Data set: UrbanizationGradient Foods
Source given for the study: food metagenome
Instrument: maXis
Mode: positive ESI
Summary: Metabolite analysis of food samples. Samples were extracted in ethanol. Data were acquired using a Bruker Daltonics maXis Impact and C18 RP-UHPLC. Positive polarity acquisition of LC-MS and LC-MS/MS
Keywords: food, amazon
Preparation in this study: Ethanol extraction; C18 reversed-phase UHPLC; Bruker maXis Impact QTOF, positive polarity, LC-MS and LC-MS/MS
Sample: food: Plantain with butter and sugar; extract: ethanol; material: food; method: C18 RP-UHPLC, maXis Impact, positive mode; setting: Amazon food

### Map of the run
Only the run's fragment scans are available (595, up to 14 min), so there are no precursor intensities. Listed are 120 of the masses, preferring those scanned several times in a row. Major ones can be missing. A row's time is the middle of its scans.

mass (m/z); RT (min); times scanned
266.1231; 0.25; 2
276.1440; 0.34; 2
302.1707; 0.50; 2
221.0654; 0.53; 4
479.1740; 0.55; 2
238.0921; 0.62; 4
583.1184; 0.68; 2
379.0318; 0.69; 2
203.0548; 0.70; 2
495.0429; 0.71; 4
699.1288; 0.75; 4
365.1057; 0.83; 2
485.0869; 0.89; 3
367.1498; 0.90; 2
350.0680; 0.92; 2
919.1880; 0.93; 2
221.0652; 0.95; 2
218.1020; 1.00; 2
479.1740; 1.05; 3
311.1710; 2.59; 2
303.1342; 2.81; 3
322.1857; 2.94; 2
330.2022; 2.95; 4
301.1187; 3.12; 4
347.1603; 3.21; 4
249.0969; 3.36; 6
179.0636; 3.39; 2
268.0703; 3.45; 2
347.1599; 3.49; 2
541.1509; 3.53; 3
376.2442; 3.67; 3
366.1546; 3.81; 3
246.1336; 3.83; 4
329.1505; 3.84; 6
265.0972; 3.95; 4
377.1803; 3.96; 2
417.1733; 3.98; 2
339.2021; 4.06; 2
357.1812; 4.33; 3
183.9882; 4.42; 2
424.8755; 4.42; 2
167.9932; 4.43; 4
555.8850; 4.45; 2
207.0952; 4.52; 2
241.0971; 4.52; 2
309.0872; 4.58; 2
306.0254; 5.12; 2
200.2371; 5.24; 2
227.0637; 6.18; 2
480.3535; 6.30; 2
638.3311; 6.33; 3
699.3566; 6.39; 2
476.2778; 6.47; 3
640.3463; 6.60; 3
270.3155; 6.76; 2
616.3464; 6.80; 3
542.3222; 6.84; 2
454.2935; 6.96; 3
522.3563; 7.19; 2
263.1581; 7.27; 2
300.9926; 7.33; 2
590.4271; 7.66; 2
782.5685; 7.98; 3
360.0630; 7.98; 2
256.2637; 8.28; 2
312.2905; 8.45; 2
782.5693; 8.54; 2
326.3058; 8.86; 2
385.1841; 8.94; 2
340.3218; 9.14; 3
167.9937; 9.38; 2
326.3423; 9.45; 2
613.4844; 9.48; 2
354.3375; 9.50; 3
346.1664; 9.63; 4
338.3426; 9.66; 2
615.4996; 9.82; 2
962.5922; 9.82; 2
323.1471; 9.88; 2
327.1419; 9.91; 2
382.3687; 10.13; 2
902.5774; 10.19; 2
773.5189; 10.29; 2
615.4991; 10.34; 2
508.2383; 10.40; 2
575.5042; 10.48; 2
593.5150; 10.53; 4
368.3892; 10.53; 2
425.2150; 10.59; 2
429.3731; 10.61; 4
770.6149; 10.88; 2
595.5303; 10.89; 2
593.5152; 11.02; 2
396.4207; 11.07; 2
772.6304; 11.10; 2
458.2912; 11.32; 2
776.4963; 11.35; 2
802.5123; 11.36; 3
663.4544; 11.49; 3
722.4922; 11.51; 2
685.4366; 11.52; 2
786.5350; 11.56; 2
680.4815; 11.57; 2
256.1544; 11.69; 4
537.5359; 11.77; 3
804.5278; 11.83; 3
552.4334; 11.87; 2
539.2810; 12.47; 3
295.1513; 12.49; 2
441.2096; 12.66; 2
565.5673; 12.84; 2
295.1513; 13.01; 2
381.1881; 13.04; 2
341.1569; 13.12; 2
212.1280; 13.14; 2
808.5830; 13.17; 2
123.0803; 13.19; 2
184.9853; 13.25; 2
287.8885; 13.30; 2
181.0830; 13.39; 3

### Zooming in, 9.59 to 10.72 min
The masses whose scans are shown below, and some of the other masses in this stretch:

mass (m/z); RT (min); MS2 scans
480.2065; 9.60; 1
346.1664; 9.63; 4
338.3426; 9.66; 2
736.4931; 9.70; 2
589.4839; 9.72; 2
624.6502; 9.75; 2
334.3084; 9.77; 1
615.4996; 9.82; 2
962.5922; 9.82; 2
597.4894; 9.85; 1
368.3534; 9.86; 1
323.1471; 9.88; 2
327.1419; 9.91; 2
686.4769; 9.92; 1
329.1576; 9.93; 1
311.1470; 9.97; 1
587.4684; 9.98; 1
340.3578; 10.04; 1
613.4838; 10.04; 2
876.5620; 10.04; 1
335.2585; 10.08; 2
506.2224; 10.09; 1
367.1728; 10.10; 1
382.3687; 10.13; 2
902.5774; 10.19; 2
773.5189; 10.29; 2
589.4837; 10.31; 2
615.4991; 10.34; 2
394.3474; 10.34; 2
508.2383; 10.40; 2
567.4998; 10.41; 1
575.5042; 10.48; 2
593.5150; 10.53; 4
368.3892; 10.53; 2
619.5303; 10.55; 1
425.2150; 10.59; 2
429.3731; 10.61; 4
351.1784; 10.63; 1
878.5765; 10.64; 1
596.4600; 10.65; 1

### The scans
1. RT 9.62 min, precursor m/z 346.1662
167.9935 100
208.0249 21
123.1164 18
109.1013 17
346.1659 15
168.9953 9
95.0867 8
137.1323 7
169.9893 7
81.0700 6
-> Tentative composition C19H24NO5+. This spectrum alone may not be enough to confirm it.
Annotated peaks:
81.0700 C6H9+
109.1013 C8H13+
123.1164 C9H15+
137.1323 C10H17+
208.0249 C9H6NO5+ loss of C10H18
346.1659 C19H24NO5+ (precursor)

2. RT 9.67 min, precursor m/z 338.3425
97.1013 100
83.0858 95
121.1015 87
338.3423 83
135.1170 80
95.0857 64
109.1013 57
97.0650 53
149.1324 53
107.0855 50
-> Ion C22H44NO+, likely [M+H]+ of C22H43NO; structure open.
Annotated peaks:
83.0858 C6H11+
95.0857 C7H11+
97.0650 C6H9O+
97.1013 C7H13+
107.0855 C8H11+
109.1013 C8H13+
121.1015 C9H13+
135.1170 C10H15+
149.1324 C11H17+
338.3423 C22H44NO+ (precursor)

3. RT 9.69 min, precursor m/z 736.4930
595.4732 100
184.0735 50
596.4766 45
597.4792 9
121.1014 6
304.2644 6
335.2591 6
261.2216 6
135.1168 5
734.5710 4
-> The ion is C41H71NO8P+. Likely class: Glycerophospholipids.
Annotated peaks:
121.1014 C9H13+
135.1168 C10H15+
184.0735 C5H15NO4P+
261.2216 C18H29O+
304.2644 C20H34NO+
335.2591 C21H35O3+
595.4732 C39H63O4+ loss of C2H8NO4P

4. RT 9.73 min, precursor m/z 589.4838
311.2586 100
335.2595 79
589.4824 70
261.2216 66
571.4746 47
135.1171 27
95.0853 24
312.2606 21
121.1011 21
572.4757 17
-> The ion is C37H65O5+. Likely class: Glycerolipids.
Annotated peaks:
95.0853 C7H11+
121.1011 C9H13+
135.1171 C10H15+
261.2216 C18H29O+
311.2586 C19H35O3+
335.2595 C21H35O3+
571.4746 C37H63O4+ loss of H2O
589.4824 C37H65O5+ (precursor)

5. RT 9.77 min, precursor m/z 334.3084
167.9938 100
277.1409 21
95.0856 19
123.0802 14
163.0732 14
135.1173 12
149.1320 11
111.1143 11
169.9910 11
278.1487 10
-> Small ions: 149.1320 C11H17+, 95.0856 C7H11+. No confident formula. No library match.

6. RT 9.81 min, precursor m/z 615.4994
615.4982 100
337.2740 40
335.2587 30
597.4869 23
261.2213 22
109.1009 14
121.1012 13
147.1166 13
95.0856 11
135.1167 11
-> The ion is C39H67O5+.
Annotated peaks:
95.0856 C7H11+
109.1009 C8H13+
121.1012 C9H13+
135.1167 C10H15+
147.1166 C11H15+
261.2213 C18H29O+
335.2587 C21H35O3+
337.2740 C21H37O3+
597.4869 C39H65O4+ loss of H2O
615.4982 C39H67O5+ (precursor)

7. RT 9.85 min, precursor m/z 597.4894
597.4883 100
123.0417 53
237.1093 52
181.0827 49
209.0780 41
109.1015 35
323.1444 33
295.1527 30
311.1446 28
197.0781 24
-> Small ions: 109.1015 C8H13+. No confident formula. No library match.

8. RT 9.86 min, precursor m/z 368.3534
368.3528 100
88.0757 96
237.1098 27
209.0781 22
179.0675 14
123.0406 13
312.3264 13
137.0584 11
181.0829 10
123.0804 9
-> Small ions: 88.0757 C4H10NO+. Ranked ion formulas (unconfirmed): C23H46NO2+ 0.20. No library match.

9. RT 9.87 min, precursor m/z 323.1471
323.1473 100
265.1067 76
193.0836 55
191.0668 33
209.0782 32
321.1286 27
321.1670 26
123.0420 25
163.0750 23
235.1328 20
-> Tentative composition C15H24NaO6+. This scan alone may not settle the call.

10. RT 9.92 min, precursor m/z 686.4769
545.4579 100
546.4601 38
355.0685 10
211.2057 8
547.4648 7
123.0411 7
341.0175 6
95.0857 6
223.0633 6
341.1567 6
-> Fragments are those of a phosphatidylethanolamine. Mass fits PE 32:3, C37H68NO8P, as [M+H]+. Only the total of carbons and double bonds is known.
Annotated peaks:
95.0857 C7H11+
211.2057 C14H27O+
545.4579 C35H61O4+ loss of C2H8NO4P

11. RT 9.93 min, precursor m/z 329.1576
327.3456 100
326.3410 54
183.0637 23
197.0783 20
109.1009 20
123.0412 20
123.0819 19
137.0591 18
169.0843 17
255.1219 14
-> Tentative composition C14H26NaO7+. This ion alone may not settle the call.

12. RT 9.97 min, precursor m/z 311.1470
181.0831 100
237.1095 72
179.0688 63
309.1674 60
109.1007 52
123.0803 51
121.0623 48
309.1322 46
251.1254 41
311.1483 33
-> Tentative composition C14H24NaO6+.
Annotated peaks:
109.1007 C8H13+
121.0623 C6H10NaO+ loss of C8H14O5
123.0803 C8H11O+ loss of C6H13NaO5
179.0688 C8H12NaO3+ loss of C6H12O3
181.0831 C8H14NaO3+ loss of C6H10O3
237.1095 C11H18NaO4+ loss of C3H6O2
251.1254 C12H20NaO4+ loss of C2H4O2
311.1483 C14H24NaO6+ (precursor)

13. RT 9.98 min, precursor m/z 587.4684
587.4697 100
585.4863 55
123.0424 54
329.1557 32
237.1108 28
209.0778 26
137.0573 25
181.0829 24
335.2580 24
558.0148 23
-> Tentative composition C37H63O5+. This scan alone may not settle the call. Some main peaks are unassigned, so the spectrum may be mixed.

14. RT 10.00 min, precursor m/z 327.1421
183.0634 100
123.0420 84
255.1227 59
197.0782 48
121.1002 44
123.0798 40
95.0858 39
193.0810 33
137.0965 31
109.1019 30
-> Tentative composition C14H24NaO7+. This spectrum alone may not be enough to confirm it.
Annotated peaks:
95.0858 C7H11+
109.1019 C8H13+
123.0798 C8H11O+
137.0965 C9H13O+ loss of C5H11NaO6
183.0634 C7H12NaO4+ loss of C7H12O3
197.0782 C8H14NaO4+ loss of C6H10O3
255.1227 C13H19O5+

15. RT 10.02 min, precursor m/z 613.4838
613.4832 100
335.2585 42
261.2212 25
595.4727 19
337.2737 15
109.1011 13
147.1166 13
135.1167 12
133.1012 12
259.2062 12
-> The ion is C39H65O5+. Likely class: Glycerolipids.
Annotated peaks:
109.1011 C8H13+
133.1012 C10H13+
135.1167 C10H15+
147.1166 C11H15+
259.2062 C18H27O+
261.2212 C18H29O+
335.2585 C21H35O3+
337.2737 C21H37O3+
595.4727 C39H63O4+ loss of H2O
613.4832 C39H65O5+ (precursor)

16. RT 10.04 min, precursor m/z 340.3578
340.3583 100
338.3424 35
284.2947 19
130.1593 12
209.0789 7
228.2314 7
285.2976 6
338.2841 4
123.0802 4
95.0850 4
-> Ion C22H46NO+, likely [M+H]+ of C22H45NO; structure open.

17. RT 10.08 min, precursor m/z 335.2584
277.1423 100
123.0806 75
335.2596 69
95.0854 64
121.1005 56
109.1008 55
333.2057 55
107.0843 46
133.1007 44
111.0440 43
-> Tentative composition C21H35O3+. Possibly formed in the source.

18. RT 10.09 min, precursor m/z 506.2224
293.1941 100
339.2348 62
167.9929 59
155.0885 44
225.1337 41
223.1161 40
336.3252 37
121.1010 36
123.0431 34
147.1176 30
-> Small ions: 147.1176 C11H15+, 121.1010 C9H13+. No confident formula. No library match.

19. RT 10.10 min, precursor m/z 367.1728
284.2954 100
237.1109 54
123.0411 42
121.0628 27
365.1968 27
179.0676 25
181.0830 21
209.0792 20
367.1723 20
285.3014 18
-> Tentative composition C17H28NaO7+. This spectrum alone may not be enough to confirm it.
Annotated peaks:
121.0628 C6H10NaO+
179.0676 C8H12NaO3+ loss of C9H16O4
181.0830 C8H14NaO3+ loss of C9H14O4
209.0792 C9H14NaO4+ loss of C8H14O3
367.1723 C17H28NaO7+ (precursor)

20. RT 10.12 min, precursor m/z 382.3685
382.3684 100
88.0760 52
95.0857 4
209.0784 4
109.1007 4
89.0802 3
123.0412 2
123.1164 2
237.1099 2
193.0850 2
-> Ranked ion formulas (unconfirmed): C24H48NO2+ 0.79. Top candidate: [M+H]+ of C24H47NO2. Under C24H48NO2+: assigned product ions: 123.1164 C9H15+, 109.1007 C8H13+, 95.0857 C7H11+, 88.0760 C4H10NO+. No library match.

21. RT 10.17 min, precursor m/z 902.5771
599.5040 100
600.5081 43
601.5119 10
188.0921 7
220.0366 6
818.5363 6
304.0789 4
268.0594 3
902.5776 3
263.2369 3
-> The ion is C47H85NO13P+. Likely class: Glycerophospholipids.
Annotated peaks:
188.0921 C8H14NO4+
220.0366 C7H11NO5P+
599.5040 C39H67O4+
818.5363 C46H77NO9P+
902.5776 C47H85NO13P+ (precursor)

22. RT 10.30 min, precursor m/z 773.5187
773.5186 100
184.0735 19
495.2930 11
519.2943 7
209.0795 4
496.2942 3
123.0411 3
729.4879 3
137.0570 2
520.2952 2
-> No confident formula. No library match.

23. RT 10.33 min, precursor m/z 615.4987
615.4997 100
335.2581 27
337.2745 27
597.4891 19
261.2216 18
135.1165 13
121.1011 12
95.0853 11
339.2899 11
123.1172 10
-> The ion is C39H67O5+. Likely class: Glycerolipids.
Annotated peaks:
95.0853 C7H11+
121.1011 C9H13+
123.1172 C9H15+
135.1165 C10H15+
261.2216 C18H29O+
335.2581 C21H35O3+
337.2745 C21H37O3+
339.2899 C21H39O3+
597.4891 C39H65O4+ loss of H2O
615.4997 C39H67O5+ (precursor)

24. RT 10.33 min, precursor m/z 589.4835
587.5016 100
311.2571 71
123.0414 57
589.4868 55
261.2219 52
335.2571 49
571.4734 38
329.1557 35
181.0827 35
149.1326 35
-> Precursor loses H2O to 571.4734. Small ions: 149.1326 C11H17+. No confident formula. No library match.

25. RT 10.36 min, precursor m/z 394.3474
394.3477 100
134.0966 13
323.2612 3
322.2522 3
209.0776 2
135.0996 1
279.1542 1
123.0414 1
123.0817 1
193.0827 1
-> Tentatively DODPA, CC(C)(C)CC(C)(C)c1ccc(Nc2ccc(C(C)(C)CC(C)(C)C)cc2)cc1 (C28H43N, [M+H]+). Likely class: Benzene and substituted derivatives.
Ranked candidates for C28H43N [M+H]+:
DODPA, CC(C)(C)CC(C)(C)c1ccc(Nc2ccc(C(C)(C)CC(C)(C)C)cc2)cc1 (0.67)
CCCCCC(C)(C)c1ccc(Nc2ccc(C(C)(C)CCCCC)cc2)cc1 (0.05)
other (0.28)
Annotated peaks:
134.0966 C9H12N+
322.2522 C23H32N+ loss of C5H12
323.2612 C23H33N+•
394.3477 C28H44N+ (precursor)

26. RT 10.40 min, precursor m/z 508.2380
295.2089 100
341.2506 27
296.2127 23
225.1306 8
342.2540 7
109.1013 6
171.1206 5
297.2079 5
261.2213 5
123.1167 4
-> Small ions: 109.1013 C8H13+. Ranked ion formulas (unconfirmed): C26H38NO7S+ 0.43. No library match.

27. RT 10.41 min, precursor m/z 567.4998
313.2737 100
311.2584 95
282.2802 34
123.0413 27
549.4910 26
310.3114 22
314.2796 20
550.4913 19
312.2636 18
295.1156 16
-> Tentative composition C35H67O5+.
Annotated peaks:
311.2584 C19H35O3+
313.2737 C19H37O3+
549.4910 C35H65O4+ loss of H2O

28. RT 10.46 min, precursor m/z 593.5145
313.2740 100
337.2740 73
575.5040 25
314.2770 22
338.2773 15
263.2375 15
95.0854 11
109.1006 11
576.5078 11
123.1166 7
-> Tentative composition C37H69O5+.
Annotated peaks:
95.0854 C7H11+
109.1006 C8H13+
123.1166 C9H15+
263.2375 C18H31O+
313.2740 C19H37O3+
337.2740 C21H37O3+
575.5040 C37H67O4+ loss of H2O

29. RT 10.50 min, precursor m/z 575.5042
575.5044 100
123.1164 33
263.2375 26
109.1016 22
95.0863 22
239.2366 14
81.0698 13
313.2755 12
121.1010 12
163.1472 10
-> Ion C37H67O4+, likely [M+H-H2O]+ of C37H68O5; structure open. Likely class: Glycerolipids.
Annotated peaks:
81.0698 C6H9+
95.0863 C7H11+
109.1016 C8H13+
121.1010 C9H13+
123.1164 C9H15+
163.1472 C12H19+
239.2366 C16H31O+
263.2375 C18H31O+
313.2755 C19H37O3+
575.5044 C37H67O4+ (precursor)

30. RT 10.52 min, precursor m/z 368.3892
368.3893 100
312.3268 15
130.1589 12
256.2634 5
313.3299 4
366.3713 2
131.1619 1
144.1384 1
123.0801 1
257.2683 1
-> Ion C24H50NO+, likely [M+H]+ of C24H49NO; structure open. Likely class: Fatty Acyls.
Ranked candidates for C24H49NO [M+H]+:
N,N-dibutylhexadecanamide, CCCCCCCCCCCCCCCC(=O)N(CCCC)CCCC (0.29)
CCCCCCCCCCCCCCCC(=O)N(CC(C)C)CC(C)C (in silico) (0.10)
other (0.61)
Annotated peaks:
130.1589 C8H20N+
144.1384 C8H18NO+
256.2634 C16H34NO+ loss of C8H16
312.3268 C20H42NO+ loss of C4H8
368.3893 C24H50NO+ (precursor)

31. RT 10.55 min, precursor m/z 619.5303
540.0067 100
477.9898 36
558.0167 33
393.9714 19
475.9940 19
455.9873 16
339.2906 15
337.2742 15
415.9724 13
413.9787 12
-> Tentative composition C39H71O5+. Some main peaks are unassigned, so the spectrum may be mixed.

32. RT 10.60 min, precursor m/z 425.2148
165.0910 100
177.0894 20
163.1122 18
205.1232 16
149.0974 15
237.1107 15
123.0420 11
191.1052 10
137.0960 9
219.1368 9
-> Tentative composition C20H34NaO8+. This spectrum alone may not be enough to confirm it.
Annotated peaks:
137.0960 C9H13O+
163.1122 C11H15O+
165.0910 C10H13O2+
177.0894 C9H14NaO2+
191.1052 C10H16NaO2+
205.1232 C13H17O2+
237.1107 C11H18NaO4+ loss of C9H16O4

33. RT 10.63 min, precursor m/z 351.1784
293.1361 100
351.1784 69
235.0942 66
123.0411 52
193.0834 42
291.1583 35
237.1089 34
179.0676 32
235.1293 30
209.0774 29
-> Tentative composition C17H28NaO6+.
Annotated peaks:
179.0676 C8H12NaO3+ loss of C9H16O3
193.0834 C9H14NaO3+ loss of C8H14O3
209.0774 C9H14NaO4+ loss of C8H14O2
235.0942 C11H16NaO4+ loss of C6H12O2
235.1293 C12H20NaO3+ loss of C5H8O3
237.1089 C11H18NaO4+ loss of C6H10O2
293.1361 C14H22NaO5+ loss of C3H6O
351.1784 C17H28NaO6+ (precursor)

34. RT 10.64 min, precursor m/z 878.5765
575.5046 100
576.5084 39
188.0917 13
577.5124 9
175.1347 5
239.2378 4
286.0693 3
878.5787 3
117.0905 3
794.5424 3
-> Ion C45H85NO13P+, likely [M+H]+ of C45H84NO13P; structure open. Likely class: Glycerophospholipids.
Annotated peaks:
188.0917 C8H14NO4+
239.2378 C16H31O+
575.5046 C37H67O4+
878.5787 C45H85NO13P+ (precursor)

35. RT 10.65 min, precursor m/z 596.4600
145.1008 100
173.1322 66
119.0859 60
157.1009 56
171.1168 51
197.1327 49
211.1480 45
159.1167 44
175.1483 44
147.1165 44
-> Small ions: 173.1322 C13H17+, 171.1168 C13H15+, 159.1167 C12H15+, 157.1009 C12H13+, 147.1165 C11H15+, 145.1008 C11H13+, 119.0859 C9H11+. Ranked ion formulas (unconfirmed): C38H63NO2P+ 0.13. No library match.

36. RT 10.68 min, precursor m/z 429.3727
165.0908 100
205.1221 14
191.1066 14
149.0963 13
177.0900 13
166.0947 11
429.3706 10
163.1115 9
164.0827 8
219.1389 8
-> The ion is C29H49O2+. Likely class: Prenol lipids.
Ranked candidates for C29H48O2 [M+H]+:
Cc1c(C)c2c(c(C)c1O)CCC(C)(C=CCC(C)CCCC(C)CCCC(C)C)O2 (0.26)
other (0.74)
Annotated peaks:
149.0963 C10H13O+
163.1115 C11H15O+
165.0908 C10H13O2+
177.0900 C11H13O2+
191.1066 C12H15O2+
205.1221 C13H17O2+
219.1389 C14H19O2+
429.3706 C29H49O2+ (precursor)

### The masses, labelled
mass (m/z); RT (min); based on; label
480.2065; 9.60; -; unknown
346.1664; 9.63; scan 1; tentatively C19H24NO5+
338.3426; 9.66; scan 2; probably C22H43NO [M+H]+
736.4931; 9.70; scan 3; C41H71NO8P+
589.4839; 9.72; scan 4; C37H65O5+
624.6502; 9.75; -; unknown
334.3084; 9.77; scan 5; unknown
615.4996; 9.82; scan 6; C39H67O5+
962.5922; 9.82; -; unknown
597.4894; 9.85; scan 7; unknown
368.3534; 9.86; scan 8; unknown
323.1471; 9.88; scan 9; tentatively C15H24NaO6+
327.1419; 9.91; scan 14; tentatively C14H24NaO7+
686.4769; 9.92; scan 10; PE 32:3, C37H68NO8P [M+H]+
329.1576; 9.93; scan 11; tentatively C14H26NaO7+
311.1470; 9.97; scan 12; tentatively C14H24NaO6+
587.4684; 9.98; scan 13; tentatively C37H63O5+ (the spectrum may be mixed)
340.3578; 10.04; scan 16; probably C22H45NO [M+H]+
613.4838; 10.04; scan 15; C39H65O5+
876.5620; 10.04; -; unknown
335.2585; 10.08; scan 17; tentatively C21H35O3+
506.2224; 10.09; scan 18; unknown
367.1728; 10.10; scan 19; tentatively C17H28NaO7+
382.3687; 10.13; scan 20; unknown
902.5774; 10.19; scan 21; C47H85NO13P+
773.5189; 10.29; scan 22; unknown
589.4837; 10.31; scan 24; unknown
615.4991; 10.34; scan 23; C39H67O5+
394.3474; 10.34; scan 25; tentatively DODPA, C28H43N [M+H]+, usually a lab contaminant
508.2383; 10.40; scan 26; unknown
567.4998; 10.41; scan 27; tentatively C35H67O5+
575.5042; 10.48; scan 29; probably C37H68O5 [M+H-H2O]+
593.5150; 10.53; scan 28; tentatively C37H69O5+
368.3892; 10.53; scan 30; probably C24H49NO [M+H]+
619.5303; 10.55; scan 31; tentatively C39H71O5+ (the spectrum may be mixed)
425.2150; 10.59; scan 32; tentatively C20H34NaO8+
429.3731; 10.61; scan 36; C29H49O2+
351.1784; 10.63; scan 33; tentatively C17H28NaO6+
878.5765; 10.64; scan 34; probably C45H84NO13P [M+H]+
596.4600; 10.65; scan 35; unknown